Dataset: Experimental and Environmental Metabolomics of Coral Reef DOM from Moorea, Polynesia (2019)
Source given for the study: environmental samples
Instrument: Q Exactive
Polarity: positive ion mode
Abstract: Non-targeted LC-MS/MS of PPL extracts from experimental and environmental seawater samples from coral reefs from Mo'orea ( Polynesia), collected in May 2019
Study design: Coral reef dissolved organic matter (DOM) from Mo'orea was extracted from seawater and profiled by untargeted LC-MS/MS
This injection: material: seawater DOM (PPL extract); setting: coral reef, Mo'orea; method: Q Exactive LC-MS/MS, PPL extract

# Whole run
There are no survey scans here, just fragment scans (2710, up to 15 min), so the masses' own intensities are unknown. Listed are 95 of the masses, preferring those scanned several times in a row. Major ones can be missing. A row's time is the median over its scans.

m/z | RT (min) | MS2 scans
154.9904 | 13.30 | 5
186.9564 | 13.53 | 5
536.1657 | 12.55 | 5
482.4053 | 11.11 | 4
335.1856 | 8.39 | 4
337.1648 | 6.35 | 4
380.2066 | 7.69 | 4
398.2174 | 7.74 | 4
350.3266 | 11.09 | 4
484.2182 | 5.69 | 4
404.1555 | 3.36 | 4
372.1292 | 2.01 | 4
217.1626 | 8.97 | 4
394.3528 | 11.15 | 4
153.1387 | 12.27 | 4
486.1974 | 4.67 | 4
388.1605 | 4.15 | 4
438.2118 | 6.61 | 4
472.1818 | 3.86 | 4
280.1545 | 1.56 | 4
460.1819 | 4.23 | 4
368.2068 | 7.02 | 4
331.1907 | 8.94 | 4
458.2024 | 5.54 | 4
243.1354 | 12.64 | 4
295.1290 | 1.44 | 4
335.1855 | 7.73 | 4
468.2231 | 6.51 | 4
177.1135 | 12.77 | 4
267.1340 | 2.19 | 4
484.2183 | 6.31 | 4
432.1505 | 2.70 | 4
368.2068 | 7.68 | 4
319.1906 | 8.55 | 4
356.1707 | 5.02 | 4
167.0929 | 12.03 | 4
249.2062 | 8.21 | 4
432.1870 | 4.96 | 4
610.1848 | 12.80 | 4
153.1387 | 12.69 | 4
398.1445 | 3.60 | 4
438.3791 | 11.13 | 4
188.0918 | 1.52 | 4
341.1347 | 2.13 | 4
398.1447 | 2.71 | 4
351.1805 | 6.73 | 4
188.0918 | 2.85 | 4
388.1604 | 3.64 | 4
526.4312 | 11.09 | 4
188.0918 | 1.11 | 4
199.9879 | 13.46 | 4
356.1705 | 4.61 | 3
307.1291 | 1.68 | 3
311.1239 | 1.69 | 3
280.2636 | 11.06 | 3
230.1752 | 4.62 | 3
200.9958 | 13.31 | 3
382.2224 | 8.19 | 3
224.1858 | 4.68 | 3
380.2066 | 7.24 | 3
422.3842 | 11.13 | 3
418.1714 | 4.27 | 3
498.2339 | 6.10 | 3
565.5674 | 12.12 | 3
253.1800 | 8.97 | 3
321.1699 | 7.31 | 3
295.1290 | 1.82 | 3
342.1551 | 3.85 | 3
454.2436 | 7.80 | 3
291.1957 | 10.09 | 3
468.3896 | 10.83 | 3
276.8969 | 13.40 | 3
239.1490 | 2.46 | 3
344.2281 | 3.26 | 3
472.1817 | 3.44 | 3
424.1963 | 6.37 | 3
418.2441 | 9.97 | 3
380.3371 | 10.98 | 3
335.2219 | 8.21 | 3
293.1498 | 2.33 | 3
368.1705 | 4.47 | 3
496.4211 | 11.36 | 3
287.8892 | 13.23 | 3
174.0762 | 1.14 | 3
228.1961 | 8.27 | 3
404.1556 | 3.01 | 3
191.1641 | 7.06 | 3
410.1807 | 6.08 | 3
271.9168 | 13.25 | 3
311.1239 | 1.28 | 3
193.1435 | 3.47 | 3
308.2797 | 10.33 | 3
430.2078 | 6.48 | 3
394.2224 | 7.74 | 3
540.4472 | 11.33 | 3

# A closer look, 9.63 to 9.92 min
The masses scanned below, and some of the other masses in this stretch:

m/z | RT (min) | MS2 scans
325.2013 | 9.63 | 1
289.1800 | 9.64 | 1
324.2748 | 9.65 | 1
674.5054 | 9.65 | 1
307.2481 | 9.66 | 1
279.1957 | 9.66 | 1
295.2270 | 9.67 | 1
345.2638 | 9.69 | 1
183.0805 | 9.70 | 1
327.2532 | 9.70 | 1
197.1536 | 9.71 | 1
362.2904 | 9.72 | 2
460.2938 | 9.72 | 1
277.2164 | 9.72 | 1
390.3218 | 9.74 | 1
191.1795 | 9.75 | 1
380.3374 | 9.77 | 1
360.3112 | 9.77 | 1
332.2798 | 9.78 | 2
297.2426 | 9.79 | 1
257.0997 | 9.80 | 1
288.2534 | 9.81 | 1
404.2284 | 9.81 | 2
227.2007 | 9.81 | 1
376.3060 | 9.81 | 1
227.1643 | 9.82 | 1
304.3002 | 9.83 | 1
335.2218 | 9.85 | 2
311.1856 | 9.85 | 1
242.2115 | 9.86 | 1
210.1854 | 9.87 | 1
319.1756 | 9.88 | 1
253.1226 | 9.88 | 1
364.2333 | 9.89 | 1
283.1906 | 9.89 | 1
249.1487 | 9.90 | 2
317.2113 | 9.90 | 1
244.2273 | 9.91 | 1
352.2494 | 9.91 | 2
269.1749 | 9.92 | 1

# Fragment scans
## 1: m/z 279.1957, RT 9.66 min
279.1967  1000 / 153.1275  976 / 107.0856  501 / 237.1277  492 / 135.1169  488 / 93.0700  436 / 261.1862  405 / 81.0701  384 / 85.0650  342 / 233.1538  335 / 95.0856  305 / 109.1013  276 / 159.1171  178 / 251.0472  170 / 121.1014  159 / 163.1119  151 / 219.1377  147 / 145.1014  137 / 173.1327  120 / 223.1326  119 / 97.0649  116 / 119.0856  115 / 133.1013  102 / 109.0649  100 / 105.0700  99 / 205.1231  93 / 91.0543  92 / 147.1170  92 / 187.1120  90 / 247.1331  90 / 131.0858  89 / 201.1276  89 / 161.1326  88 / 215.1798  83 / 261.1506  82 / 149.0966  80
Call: The ion is C17H27O3+. Estimated probability 0.99.
Annotated peaks: 279.1967 = C17H27O3+ precursor | 233.1538 = C15H21O2+ loss of C2H6O | 223.1326 = C13H19O3+ loss of C4H8 | 219.1377 = C14H19O2+ loss of C3H8O | 215.1798 = C16H23+ loss of CH2O2 + H2O | 205.1231 = C13H17O2+ loss of C4H10O | 201.1276 = C14H17O+ | 173.1327 = C13H17+ | 163.1119 = C11H15O+ | 161.1326 = C12H17+ | 159.1171 = C12H15+ | 153.1275 = C10H17O+ | 149.0966 = C10H13O+ | 147.1170 = C11H15+ | 145.1014 = C11H13+ | 135.1169 = C10H15+ | 133.1013 = C10H13+ | 131.0858 = C10H11+ | 121.1014 = C9H13+ | 119.0856 = C9H11+ | 109.1013 = C8H13+ | 109.0649 = C7H9O+ | 107.0856 = C8H11+ | 105.0700 = C8H9+ | 97.0649 = C6H9O+ | 95.0856 = C7H11+ | 93.0700 = C7H9+ | 91.0543 = C7H7+ | 85.0650 = C5H9O+ | 81.0701 = C6H9+

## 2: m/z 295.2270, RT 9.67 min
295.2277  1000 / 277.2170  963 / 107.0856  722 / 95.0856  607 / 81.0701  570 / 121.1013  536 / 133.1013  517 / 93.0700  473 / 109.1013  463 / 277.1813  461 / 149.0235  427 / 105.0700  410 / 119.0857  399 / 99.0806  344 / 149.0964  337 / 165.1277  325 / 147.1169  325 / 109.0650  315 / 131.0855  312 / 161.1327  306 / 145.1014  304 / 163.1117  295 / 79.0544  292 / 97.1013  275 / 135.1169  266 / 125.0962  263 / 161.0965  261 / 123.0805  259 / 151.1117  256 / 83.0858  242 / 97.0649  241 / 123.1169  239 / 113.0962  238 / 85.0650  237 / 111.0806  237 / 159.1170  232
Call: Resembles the [M+H-H2O]+ spectrum of FA 18:3;O2 (m/z 293.2111); the precursor differs by +H2. (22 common, 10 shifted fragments) Ion formula C18H31O3+. Treat the relationship as a lead only.
Annotated peaks: 295.2277 = C18H31O3+ precursor | 277.2170 = C18H29O2+ loss of H2O | 165.1277 = C11H17O+ | 163.1117 = C11H15O+ | 161.1327 = C12H17+ | 159.1170 = C12H15+ | 151.1117 = C10H15O+ | 149.0964 = C10H13O+ | 147.1169 = C11H15+ | 145.1014 = C11H13+ | 135.1169 = C10H15+ | 133.1013 = C10H13+ | 131.0855 = C10H11+ | 125.0962 = C8H13O+ | 123.1169 = C9H15+ | 123.0805 = C8H11O+ | 121.1013 = C9H13+ | 119.0857 = C9H11+ | 113.0962 = C7H13O+ | 111.0806 = C7H11O+ | 109.1013 = C8H13+ | 109.0650 = C7H9O+ | 107.0856 = C8H11+ | 105.0700 = C8H9+ | 99.0806 = C6H11O+ | 97.1013 = C7H13+ | 97.0649 = C6H9O+ | 95.0856 = C7H11+ | 93.0700 = C7H9+ | 85.0650 = C5H9O+ | 83.0858 = C6H11+ | 81.0701 = C6H9+ | 79.0544 = C6H7+

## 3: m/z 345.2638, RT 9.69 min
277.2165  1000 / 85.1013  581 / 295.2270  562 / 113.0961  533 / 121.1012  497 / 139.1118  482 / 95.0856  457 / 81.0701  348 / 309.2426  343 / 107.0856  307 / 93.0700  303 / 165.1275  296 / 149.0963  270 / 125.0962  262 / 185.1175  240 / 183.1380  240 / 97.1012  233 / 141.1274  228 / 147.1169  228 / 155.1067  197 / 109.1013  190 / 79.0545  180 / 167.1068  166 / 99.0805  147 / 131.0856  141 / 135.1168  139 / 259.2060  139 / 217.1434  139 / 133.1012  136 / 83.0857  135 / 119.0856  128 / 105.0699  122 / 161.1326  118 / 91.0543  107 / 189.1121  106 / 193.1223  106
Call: Tentatively the lipid FA 18:1;O3 methyl ester (C19H36O5, [M+H]+). Estimated probability 0.54.
Annotated peaks: 309.2426 = C19H33O3+ loss of 2 H2O | 295.2270 = C18H31O3+ | 277.2165 = C18H29O2+ | 259.2060 = C18H27O+ | 217.1434 = C11H21O4+ | 189.1121 = C9H17O4+ | 185.1175 = C10H17O3+ | 183.1380 = C11H19O2+ | 167.1068 = C10H15O2+ | 165.1275 = C11H17O+ | 161.1326 = C12H17+ | 155.1067 = C9H15O2+ | 149.0963 = C10H13O+ | 147.1169 = C11H15+ | 141.1274 = C9H17O+ | 139.1118 = C9H15O+ | 135.1168 = C10H15+ | 133.1012 = C10H13+ | 131.0856 = C10H11+ | 125.0962 = C8H13O+ | 121.1012 = C9H13+ | 119.0856 = C9H11+ | 113.0961 = C7H13O+ | 109.1013 = C8H13+ | 107.0856 = C8H11+ | 105.0699 = C8H9+ | 99.0805 = C6H11O+ | 97.1012 = C7H13+ | 95.0856 = C7H11+ | 93.0700 = C7H9+ | 91.0543 = C7H7+ | 85.1013 = C6H13+ | 83.0857 = C6H11+ | 81.0701 = C6H9+ | 79.0545 = C6H7+

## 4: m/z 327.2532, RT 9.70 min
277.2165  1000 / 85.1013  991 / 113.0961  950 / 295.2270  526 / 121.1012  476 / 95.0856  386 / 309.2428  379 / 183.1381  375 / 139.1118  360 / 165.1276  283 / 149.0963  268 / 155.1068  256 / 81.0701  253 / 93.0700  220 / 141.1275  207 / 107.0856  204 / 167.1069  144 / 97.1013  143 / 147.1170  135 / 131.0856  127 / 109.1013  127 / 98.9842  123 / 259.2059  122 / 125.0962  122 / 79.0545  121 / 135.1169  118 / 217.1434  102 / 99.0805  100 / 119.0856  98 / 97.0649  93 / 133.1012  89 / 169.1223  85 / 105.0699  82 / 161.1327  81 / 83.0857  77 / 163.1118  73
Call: Elutes with scan 3, and the two masses fit one molecule, C19H36O5, as [M+H]+ there and [M+H-H2O]+ here. That would make the ion C19H35O4+.
Annotated peaks: 309.2428 = C19H33O3+ loss of H2O | 295.2270 = C18H31O3+ loss of CH4O | 277.2165 = C18H29O2+ | 259.2059 = C18H27O+ | 217.1434 = C11H21O4+ | 183.1381 = C11H19O2+ | 169.1223 = C10H17O2+ | 167.1069 = C10H15O2+ | 165.1276 = C11H17O+ | 163.1118 = C11H15O+ | 161.1327 = C12H17+ | 155.1068 = C9H15O2+ | 149.0963 = C10H13O+ | 147.1170 = C11H15+ | 141.1275 = C9H17O+ | 139.1118 = C9H15O+ | 135.1169 = C10H15+ | 133.1012 = C10H13+ | 131.0856 = C10H11+ | 125.0962 = C8H13O+ | 121.1012 = C9H13+ | 119.0856 = C9H11+ | 113.0961 = C7H13O+ | 109.1013 = C8H13+ | 107.0856 = C8H11+ | 105.0699 = C8H9+ | 99.0805 = C6H11O+ | 97.1013 = C7H13+ | 97.0649 = C6H9O+ | 95.0856 = C7H11+ | 93.0700 = C7H9+ | 85.1013 = C6H13+ | 83.0857 = C6H11+ | 81.0701 = C6H9+ | 79.0545 = C6H7+

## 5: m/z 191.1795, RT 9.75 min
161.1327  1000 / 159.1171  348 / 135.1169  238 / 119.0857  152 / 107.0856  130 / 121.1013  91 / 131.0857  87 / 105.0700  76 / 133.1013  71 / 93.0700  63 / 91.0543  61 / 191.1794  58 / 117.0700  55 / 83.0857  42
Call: The ion is C14H23+. May be an in-source fragment. Estimated probability 1.00.
Annotated peaks: 191.1794 = C14H23+ precursor | 161.1327 = C12H17+ loss of C2H6 | 135.1169 = C10H15+ loss of C4H8 | 133.1013 = C10H13+ loss of C4H10 | 121.1013 = C9H13+ loss of C5H10 | 119.0857 = C9H11+ loss of C5H12 | 107.0856 = C8H11+ loss of C6H12 | 105.0700 = C8H9+ loss of C6H14 | 93.0700 = C7H9+ loss of C7H14 | 91.0543 = C7H7+ | 83.0857 = C6H11+

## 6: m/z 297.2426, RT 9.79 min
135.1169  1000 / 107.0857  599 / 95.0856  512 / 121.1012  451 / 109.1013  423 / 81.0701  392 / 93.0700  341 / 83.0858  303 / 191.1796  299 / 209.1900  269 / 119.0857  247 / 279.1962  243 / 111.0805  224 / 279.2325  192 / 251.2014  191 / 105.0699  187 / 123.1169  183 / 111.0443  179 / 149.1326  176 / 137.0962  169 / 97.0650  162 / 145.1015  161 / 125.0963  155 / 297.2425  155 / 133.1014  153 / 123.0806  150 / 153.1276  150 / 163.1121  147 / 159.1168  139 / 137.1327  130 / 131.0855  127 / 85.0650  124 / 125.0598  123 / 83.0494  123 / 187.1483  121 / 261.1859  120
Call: The ion is C18H33O3+. Estimated probability 1.00.
Annotated peaks: 297.2425 = C18H33O3+ precursor | 279.2325 = C18H31O2+ loss of H2O | 251.2014 = C16H27O2+ loss of C2H6O | 209.1900 = C14H25O+ loss of C4H8O2 | 191.1796 = C14H23+ | 163.1121 = C11H15O+ | 159.1168 = C12H15+ | 153.1276 = C10H17O+ | 149.1326 = C11H17+ | 145.1015 = C11H13+ | 137.1327 = C10H17+ | 137.0962 = C9H13O+ | 135.1169 = C10H15+ | 133.1014 = C10H13+ | 131.0855 = C10H11+ | 125.0963 = C8H13O+ | 125.0598 = C7H9O2+ | 123.1169 = C9H15+ | 123.0806 = C8H11O+ | 121.1012 = C9H13+ | 119.0857 = C9H11+ | 111.0805 = C7H11O+ | 111.0443 = C6H7O2+ | 109.1013 = C8H13+ | 107.0857 = C8H11+ | 105.0699 = C8H9+ | 97.0650 = C6H9O+ | 95.0856 = C7H11+ | 93.0700 = C7H9+ | 85.0650 = C5H9O+ | 83.0858 = C6H11+ | 83.0494 = C5H7O+ | 81.0701 = C6H9+

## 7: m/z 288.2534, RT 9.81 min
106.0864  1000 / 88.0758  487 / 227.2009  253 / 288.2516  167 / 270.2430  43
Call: Lauryl diethanolamide, CCCCCCCCCCCC(=O)N(CCO)CCO or a close isomer (C16H33NO3, [M+H]+). Estimated probability 0.99. Class: Fatty Acyls.
Candidates for C16H33NO3 [M+H]+, with the chance of each: Lauryl diethanolamide, CCCCCCCCCCCC(=O)N(CCO)CCO (0.10) | none of these (0.90)
Annotated peaks: 288.2516 = C16H34NO3+ precursor | 270.2430 = C16H32NO2+ loss of H2O | 227.2009 = C14H27O2+ loss of C2H7NO | 106.0864 = C4H12NO2+ | 88.0758 = C4H10NO+

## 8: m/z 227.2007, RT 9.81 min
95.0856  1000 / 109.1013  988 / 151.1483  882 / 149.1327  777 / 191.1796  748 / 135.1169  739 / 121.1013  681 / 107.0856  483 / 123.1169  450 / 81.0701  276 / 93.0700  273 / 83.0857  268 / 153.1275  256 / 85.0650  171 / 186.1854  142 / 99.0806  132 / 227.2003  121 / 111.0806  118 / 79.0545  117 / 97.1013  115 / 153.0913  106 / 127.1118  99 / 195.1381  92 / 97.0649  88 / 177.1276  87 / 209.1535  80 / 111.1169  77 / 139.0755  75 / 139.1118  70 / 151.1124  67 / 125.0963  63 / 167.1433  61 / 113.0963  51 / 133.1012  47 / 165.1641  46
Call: The ion is C14H27O2+. Estimated probability 1.00.
Annotated peaks: 227.2003 = C14H27O2+ precursor | 191.1796 = C14H23+ loss of 2 H2O | 167.1433 = C11H19O+ loss of C3H8O | 165.1641 = C12H21+ loss of C2H6O2 | 153.1275 = C10H17O+ loss of C4H10O | 151.1483 = C11H19+ loss of C3H8O2 | 149.1327 = C11H17+ | 139.1118 = C9H15O+ loss of C5H12O | 127.1118 = C8H15O+ | 125.0963 = C8H13O+ | 123.1169 = C9H15+ | 121.1013 = C9H13+ | 113.0963 = C7H13O+ | 111.1169 = C8H15+ | 111.0806 = C7H11O+ | 109.1013 = C8H13+ | 107.0856 = C8H11+ | 99.0806 = C6H11O+ | 97.1013 = C7H13+ | 97.0649 = C6H9O+ | 95.0856 = C7H11+ | 93.0700 = C7H9+ | 85.0650 = C5H9O+ | 83.0857 = C6H11+ | 81.0701 = C6H9+ | 79.0545 = C6H7+

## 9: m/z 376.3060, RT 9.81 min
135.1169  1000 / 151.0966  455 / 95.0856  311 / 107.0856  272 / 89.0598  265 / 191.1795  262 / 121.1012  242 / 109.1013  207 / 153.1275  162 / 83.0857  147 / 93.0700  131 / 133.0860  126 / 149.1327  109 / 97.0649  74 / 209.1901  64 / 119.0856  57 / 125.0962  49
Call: Ion C20H42NO5+, likely [M+NH4]+ of C20H38O5; structure open. Estimated probability 0.89.
Annotated peaks: 191.1795 = C14H23+ | 153.1275 = C10H17O+ | 151.0966 = C6H15O4+ | 149.1327 = C11H17+ | 135.1169 = C10H15+ | 125.0962 = C8H13O+ | 121.1012 = C9H13+ | 119.0856 = C9H11+ | 109.1013 = C8H13+ | 107.0856 = C8H11+ | 97.0649 = C6H9O+ | 95.0856 = C7H11+ | 93.0700 = C7H9+ | 83.0857 = C6H11+

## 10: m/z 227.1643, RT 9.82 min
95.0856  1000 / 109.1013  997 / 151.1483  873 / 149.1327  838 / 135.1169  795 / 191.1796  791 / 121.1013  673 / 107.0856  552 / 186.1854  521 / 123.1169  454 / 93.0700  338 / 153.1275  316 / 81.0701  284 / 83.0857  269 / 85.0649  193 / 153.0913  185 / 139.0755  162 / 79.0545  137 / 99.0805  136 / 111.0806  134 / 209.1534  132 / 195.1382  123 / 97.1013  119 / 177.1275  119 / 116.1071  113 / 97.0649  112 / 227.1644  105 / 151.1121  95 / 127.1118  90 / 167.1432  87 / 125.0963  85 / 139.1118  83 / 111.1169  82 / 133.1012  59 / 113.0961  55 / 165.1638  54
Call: Ion C13H23O3+, likely [M+H]+ of C13H22O3; structure open. Estimated probability 0.83.
Annotated peaks: 227.1644 = C13H23O3+ precursor | 209.1534 = C13H21O2+ loss of H2O | 195.1382 = C12H19O2+ loss of CH4O | 177.1275 = C12H17O+ | 167.1432 = C11H19O+ loss of C2H4O2 | 165.1638 = C12H21+ loss of CH2O3 | 153.1275 = C10H17O+ loss of C3H6O2 | 153.0913 = C9H13O2+ loss of C4H10O | 151.1483 = C11H19+ loss of C2H4O3 | 151.1121 = C10H15O+ loss of C3H8O2 | 149.1327 = C11H17+ loss of C2H6O3 | 139.1118 = C9H15O+ loss of C4H8O2 | 139.0755 = C8H11O2+ loss of C5H12O | 135.1169 = C10H15+ loss of C3H8O3 | 133.1012 = C10H13+ | 127.1118 = C8H15O+ | 125.0963 = C8H13O+ | 123.1169 = C9H15+ | 121.1013 = C9H13+ | 113.0961 = C7H13O+ | 111.1169 = C8H15+ | 111.0806 = C7H11O+ | 109.1013 = C8H13+ | 107.0856 = C8H11+ | 99.0805 = C6H11O+ | 97.1013 = C7H13+ | 97.0649 = C6H9O+ | 95.0856 = C7H11+ | 93.0700 = C7H9+ | 85.0649 = C5H9O+ | 83.0857 = C6H11+ | 81.0701 = C6H9+ | 79.0545 = C6H7+

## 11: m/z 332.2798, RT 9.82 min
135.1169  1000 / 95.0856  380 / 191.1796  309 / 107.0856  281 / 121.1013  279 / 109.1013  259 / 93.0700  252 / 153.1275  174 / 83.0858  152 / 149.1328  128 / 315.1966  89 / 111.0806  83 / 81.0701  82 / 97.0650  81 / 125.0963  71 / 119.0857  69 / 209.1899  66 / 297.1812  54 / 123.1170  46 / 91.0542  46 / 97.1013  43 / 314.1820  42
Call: Ion C18H38NO4+, likely [M+NH4]+ of C18H34O4; structure open. Estimated probability 0.88.
Candidates for C18H34O4 [M+NH4]+, with the chance of each: CC(C)CC(C)(C#CC(C)(CC(C)C)OCCO)OCCO (0.29) | none of these (0.71)
Annotated peaks: 153.1275 = C10H17O+ | 149.1328 = C11H17+ | 135.1169 = C10H15+ | 125.0963 = C8H13O+ | 123.1170 = C9H15+ | 121.1013 = C9H13+ | 119.0857 = C9H11+ | 111.0806 = C7H11O+ | 109.1013 = C8H13+ | 107.0856 = C8H11+ | 97.1013 = C7H13+ | 97.0650 = C6H9O+ | 95.0856 = C7H11+ | 93.0700 = C7H9+ | 91.0542 = C7H7+ | 83.0858 = C6H11+ | 81.0701 = C6H9+

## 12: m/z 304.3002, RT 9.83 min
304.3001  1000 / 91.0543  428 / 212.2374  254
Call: Benzododecinium, CCCCCCCCCCCC[N+](C)(C)Cc1ccccc1 or a close isomer (C21H38N, [M]+). Estimated probability 0.97.
Annotated peaks: 304.3001 = C21H38N+ precursor | 212.2374 = C14H30N+ loss of C7H8 | 91.0543 = C7H7+

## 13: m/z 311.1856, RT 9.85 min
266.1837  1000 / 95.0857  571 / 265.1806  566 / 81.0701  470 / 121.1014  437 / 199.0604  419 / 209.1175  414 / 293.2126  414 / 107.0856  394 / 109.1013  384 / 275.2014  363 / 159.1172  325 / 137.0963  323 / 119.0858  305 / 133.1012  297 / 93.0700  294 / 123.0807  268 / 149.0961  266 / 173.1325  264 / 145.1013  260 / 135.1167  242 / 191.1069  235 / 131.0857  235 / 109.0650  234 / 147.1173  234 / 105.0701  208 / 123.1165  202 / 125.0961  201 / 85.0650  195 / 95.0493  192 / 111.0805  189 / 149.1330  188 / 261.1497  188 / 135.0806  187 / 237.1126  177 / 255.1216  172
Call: Ion C17H27O5+, likely [M+H]+ of C17H26O5; structure open. Estimated probability 0.78.
Annotated peaks: 265.1806 = C16H25O3+ loss of CH2O2 | 261.1497 = C16H21O3+ | 237.1126 = C13H17O4+ loss of C4H10O | 209.1175 = C12H17O3+ | 199.0604 = C9H11O5+ | 191.1069 = C12H15O2+ | 173.1325 = C13H17+ | 159.1172 = C12H15+ | 149.1330 = C11H17+ | 149.0961 = C10H13O+ | 147.1173 = C11H15+ | 145.1013 = C11H13+ | 137.0963 = C9H13O+ | 135.1167 = C10H15+ | 135.0806 = C9H11O+ | 133.1012 = C10H13+ | 131.0857 = C10H11+ | 125.0961 = C8H13O+ | 123.1165 = C9H15+ | 123.0807 = C8H11O+ | 121.1014 = C9H13+ | 119.0858 = C9H11+ | 111.0805 = C7H11O+ | 109.1013 = C8H13+ | 109.0650 = C7H9O+ | 107.0856 = C8H11+ | 105.0701 = C8H9+ | 95.0857 = C7H11+ | 95.0493 = C6H7O+ | 93.0700 = C7H9+ | 85.0650 = C5H9O+ | 81.0701 = C6H9+

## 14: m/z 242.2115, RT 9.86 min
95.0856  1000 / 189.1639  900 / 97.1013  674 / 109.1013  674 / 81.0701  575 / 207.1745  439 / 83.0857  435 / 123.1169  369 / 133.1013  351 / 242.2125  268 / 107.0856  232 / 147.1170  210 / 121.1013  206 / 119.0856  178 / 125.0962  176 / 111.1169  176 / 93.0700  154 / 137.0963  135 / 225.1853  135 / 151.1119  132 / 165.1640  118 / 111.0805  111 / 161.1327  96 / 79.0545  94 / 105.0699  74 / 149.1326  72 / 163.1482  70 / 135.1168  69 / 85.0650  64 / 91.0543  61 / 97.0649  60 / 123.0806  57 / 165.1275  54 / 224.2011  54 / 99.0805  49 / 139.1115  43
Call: The ion is C14H28NO2+. Estimated probability 1.00.
Annotated peaks: 242.2125 = C14H28NO2+ precursor | 225.1853 = C14H25O2+ loss of NH3 | 224.2011 = C14H26NO+ loss of H2O | 207.1745 = C14H23O+ loss of H2O + NH3 | 189.1639 = C14H21+ loss of 2 H2O + NH3 | 165.1640 = C12H21+ loss of C2H7NO2 | 165.1275 = C11H17O+ | 163.1482 = C12H19+ | 161.1327 = C12H17+ | 149.1326 = C11H17+ | 147.1170 = C11H15+ | 139.1115 = C9H15O+ | 133.1013 = C10H13+ | 125.0962 = C8H13O+ | 123.1169 = C9H15+ | 123.0806 = C8H11O+ | 121.1013 = C9H13+ | 119.0856 = C9H11+ | 111.1169 = C8H15+ | 111.0805 = C7H11O+ | 109.1013 = C8H13+ | 107.0856 = C8H11+ | 105.0699 = C8H9+ | 99.0805 = C6H11O+ | 97.1013 = C7H13+ | 97.0649 = C6H9O+ | 95.0856 = C7H11+ | 93.0700 = C7H9+ | 91.0543 = C7H7+ | 85.0650 = C5H9O+ | 83.0857 = C6H11+ | 81.0701 = C6H9+ | 79.0545 = C6H7+

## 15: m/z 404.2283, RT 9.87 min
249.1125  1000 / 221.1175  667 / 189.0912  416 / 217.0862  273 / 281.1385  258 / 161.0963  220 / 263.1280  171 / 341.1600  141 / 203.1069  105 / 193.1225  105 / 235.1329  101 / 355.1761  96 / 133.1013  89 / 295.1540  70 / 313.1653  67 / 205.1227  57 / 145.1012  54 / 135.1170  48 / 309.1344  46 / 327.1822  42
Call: Ion C19H34NO8+, likely [M+NH4]+ of C19H30O8; structure open. Estimated probability 0.96.
Annotated peaks: 355.1761 = C18H27O7+ | 341.1600 = C17H25O7+ | 313.1653 = C16H25O6+ loss of C3H9NO2 | 309.1344 = C16H21O6+ | 295.1540 = C16H23O5+ | 221.1175 = C13H17O3+ | 217.0862 = C13H13O3+ | 205.1227 = C13H17O2+ | 203.1069 = C13H15O2+ | 193.1225 = C12H17O2+ | 189.0912 = C12H13O2+ | 161.0963 = C11H13O+ | 145.1012 = C11H13+ | 135.1170 = C10H15+ | 133.1013 = C10H13+

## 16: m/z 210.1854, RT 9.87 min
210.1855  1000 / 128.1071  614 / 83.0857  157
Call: The ion is C13H24NO+. Estimated probability 1.00.
Annotated peaks: 210.1855 = C13H24NO+ precursor | 128.1071 = C7H14NO+ loss of C6H10 | 83.0857 = C6H11+

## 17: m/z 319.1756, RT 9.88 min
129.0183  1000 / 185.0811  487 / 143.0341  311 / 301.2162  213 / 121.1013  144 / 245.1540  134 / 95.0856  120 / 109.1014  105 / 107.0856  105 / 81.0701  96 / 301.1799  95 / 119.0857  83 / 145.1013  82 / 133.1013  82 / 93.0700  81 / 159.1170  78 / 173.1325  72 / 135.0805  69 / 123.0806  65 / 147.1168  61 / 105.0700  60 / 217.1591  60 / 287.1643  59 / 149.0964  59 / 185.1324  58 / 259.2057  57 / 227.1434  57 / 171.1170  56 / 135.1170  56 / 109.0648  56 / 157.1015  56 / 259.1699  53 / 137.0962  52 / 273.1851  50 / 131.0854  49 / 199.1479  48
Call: Ion C15H27O7+, likely [M+H]+ of C15H26O7; structure open. Estimated probability 0.91.
Annotated peaks: 185.1324 = C14H17+ | 185.0811 = C9H13O4+ | 173.1325 = C13H17+ | 171.1170 = C13H15+ | 159.1170 = C12H15+ | 157.1015 = C12H13+ | 149.0964 = C10H13O+ | 147.1168 = C11H15+ | 145.1013 = C11H13+ | 143.0341 = C6H7O4+ | 137.0962 = C9H13O+ | 135.1170 = C10H15+ | 135.0805 = C9H11O+ | 133.1013 = C10H13+ | 131.0854 = C10H11+ | 129.0183 = C5H5O4+ | 123.0806 = C8H11O+ | 121.1013 = C9H13+ | 119.0857 = C9H11+ | 109.1014 = C8H13+ | 109.0648 = C7H9O+ | 107.0856 = C8H11+ | 105.0700 = C8H9+ | 95.0856 = C7H11+ | 93.0700 = C7H9+ | 81.0701 = C6H9+

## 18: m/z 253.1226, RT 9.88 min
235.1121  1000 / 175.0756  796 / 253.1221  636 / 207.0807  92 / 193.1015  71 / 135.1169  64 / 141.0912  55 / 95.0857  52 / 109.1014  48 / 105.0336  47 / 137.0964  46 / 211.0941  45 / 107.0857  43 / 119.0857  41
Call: Ion C17H17O2+, likely [M+H]+ of C17H16O2; structure open. Estimated probability 0.95.
Annotated peaks: 253.1221 = C17H17O2+ precursor | 235.1121 = C17H15O+ loss of H2O | 207.0807 = C15H11O+ loss of C2H6O | 193.1015 = C15H13+ loss of C2H4O2 | 175.0756 = C11H11O2+ loss of C6H6 | 137.0964 = C9H13O+ | 119.0857 = C9H11+ | 107.0857 = C8H11+ | 105.0336 = C7H5O+ | 95.0857 = C7H11+

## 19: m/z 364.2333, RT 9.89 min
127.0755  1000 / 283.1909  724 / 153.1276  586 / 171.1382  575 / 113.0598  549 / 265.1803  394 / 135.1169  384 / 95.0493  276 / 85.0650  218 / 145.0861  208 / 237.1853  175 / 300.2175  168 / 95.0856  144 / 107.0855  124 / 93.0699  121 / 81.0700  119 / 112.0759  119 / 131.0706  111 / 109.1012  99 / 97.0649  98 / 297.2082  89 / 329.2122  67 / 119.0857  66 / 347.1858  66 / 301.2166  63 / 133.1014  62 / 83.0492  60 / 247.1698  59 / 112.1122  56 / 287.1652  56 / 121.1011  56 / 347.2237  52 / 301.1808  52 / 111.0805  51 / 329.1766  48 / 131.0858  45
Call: Ion C17H34NO7+, likely [M+NH4]+ of C17H30O7; structure open. Estimated probability 0.99.
Annotated peaks: 300.2175 = C16H30NO4+ loss of CH2O2 + H2O | 283.1909 = C16H27O4+ | 265.1803 = C16H25O3+ | 247.1698 = C16H23O2+ | 237.1853 = C15H25O2+ | 171.1382 = C10H19O2+ | 153.1276 = C10H17O+ | 145.0861 = C7H13O3+ | 135.1169 = C10H15+ | 133.1014 = C10H13+ | 131.0858 = C10H11+ | 131.0706 = C6H11O3+ | 127.0755 = C7H11O2+ | 121.1011 = C9H13+ | 119.0857 = C9H11+ | 113.0598 = C6H9O2+ | 111.0805 = C7H11O+ | 109.1012 = C8H13+ | 107.0855 = C8H11+ | 97.0649 = C6H9O+ | 95.0856 = C7H11+ | 95.0493 = C6H7O+ | 93.0699 = C7H9+ | 85.0650 = C5H9O+ | 83.0492 = C5H7O+ | 81.0700 = C6H9+

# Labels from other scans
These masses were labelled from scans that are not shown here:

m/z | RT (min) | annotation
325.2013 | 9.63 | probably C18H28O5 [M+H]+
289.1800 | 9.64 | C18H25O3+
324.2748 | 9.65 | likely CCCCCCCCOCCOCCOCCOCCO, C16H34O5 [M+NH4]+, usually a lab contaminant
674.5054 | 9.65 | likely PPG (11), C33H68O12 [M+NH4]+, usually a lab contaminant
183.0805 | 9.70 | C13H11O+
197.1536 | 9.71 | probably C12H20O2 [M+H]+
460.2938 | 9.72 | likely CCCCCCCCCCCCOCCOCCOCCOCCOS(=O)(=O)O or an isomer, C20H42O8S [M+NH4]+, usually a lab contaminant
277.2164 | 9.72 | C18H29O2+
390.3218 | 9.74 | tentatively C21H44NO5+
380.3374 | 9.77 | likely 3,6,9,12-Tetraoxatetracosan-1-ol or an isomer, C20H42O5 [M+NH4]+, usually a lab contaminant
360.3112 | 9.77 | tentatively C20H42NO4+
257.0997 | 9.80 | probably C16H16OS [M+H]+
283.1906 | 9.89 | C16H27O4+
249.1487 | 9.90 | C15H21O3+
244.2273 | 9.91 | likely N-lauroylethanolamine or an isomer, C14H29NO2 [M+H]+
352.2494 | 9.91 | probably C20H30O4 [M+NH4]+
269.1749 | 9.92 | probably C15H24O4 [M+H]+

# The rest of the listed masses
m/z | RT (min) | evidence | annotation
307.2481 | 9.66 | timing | probably [M+H]+ of the molecule that gives 324.2748 (likely CCCCCCCCOCCOCCOCCOCCO), usually a lab contaminant
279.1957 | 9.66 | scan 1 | C17H27O3+
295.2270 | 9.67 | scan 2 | C18H31O3+
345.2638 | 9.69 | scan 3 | tentatively FA 18:1;O3 methyl ester, C19H36O5 [M+H]+
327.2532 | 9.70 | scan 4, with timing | probably [M+H-H2O]+ of the molecule that gives 345.2638 (tentatively FA 18:1;O3 methyl ester)
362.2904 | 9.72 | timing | probably [M+NH4]+ of the molecule that gives 345.2638 (tentatively FA 18:1;O3 methyl ester)
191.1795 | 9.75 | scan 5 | C14H23+
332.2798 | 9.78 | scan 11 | probably C18H34O4 [M+NH4]+
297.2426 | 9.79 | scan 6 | C18H33O3+
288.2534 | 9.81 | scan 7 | Lauryl diethanolamide or an isomer, C16H33NO3 [M+H]+, usually a lab contaminant
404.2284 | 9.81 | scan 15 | probably C19H30O8 [M+NH4]+
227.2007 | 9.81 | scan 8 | C14H27O2+
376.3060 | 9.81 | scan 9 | probably C20H38O5 [M+NH4]+
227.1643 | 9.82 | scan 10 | probably C13H22O3 [M+H]+
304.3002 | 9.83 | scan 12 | Benzododecinium or an isomer, C21H38N [M]+, usually a lab contaminant
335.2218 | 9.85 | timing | probably [M+H]+ of the molecule that gives 352.2494 (C20H30O4)
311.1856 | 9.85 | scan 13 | probably C17H26O5 [M+H]+
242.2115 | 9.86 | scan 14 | C14H28NO2+
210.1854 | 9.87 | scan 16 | C13H24NO+
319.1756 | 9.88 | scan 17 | probably C15H26O7 [M+H]+
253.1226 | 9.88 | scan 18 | probably C17H16O2 [M+H]+
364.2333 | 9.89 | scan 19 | probably C17H30O7 [M+NH4]+
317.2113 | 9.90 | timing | probably [M+H-H2O]+ of the molecule that gives 352.2494 (C20H30O4)

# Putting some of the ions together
- At 9.65 min, 2 masses probably come from one molecule, likely CCCCCCCCOCCOCCOCCOCCO (C16H34O5), usually a lab contaminant: 324.2748 [M+NH4]+ and 307.2481 [M+H]+.
- At 9.69 min, 3 masses probably come from one molecule, tentatively FA 18:1;O3 methyl ester (C19H36O5): 345.2638 [M+H]+, 362.2904 [M+NH4]+ and 327.2532 [M+H-H2O]+.
- At 9.91 min, 3 masses probably come from one molecule, C20H30O4: 352.2494 [M+NH4]+, 335.2218 [M+H]+ and 317.2113 [M+H-H2O]+.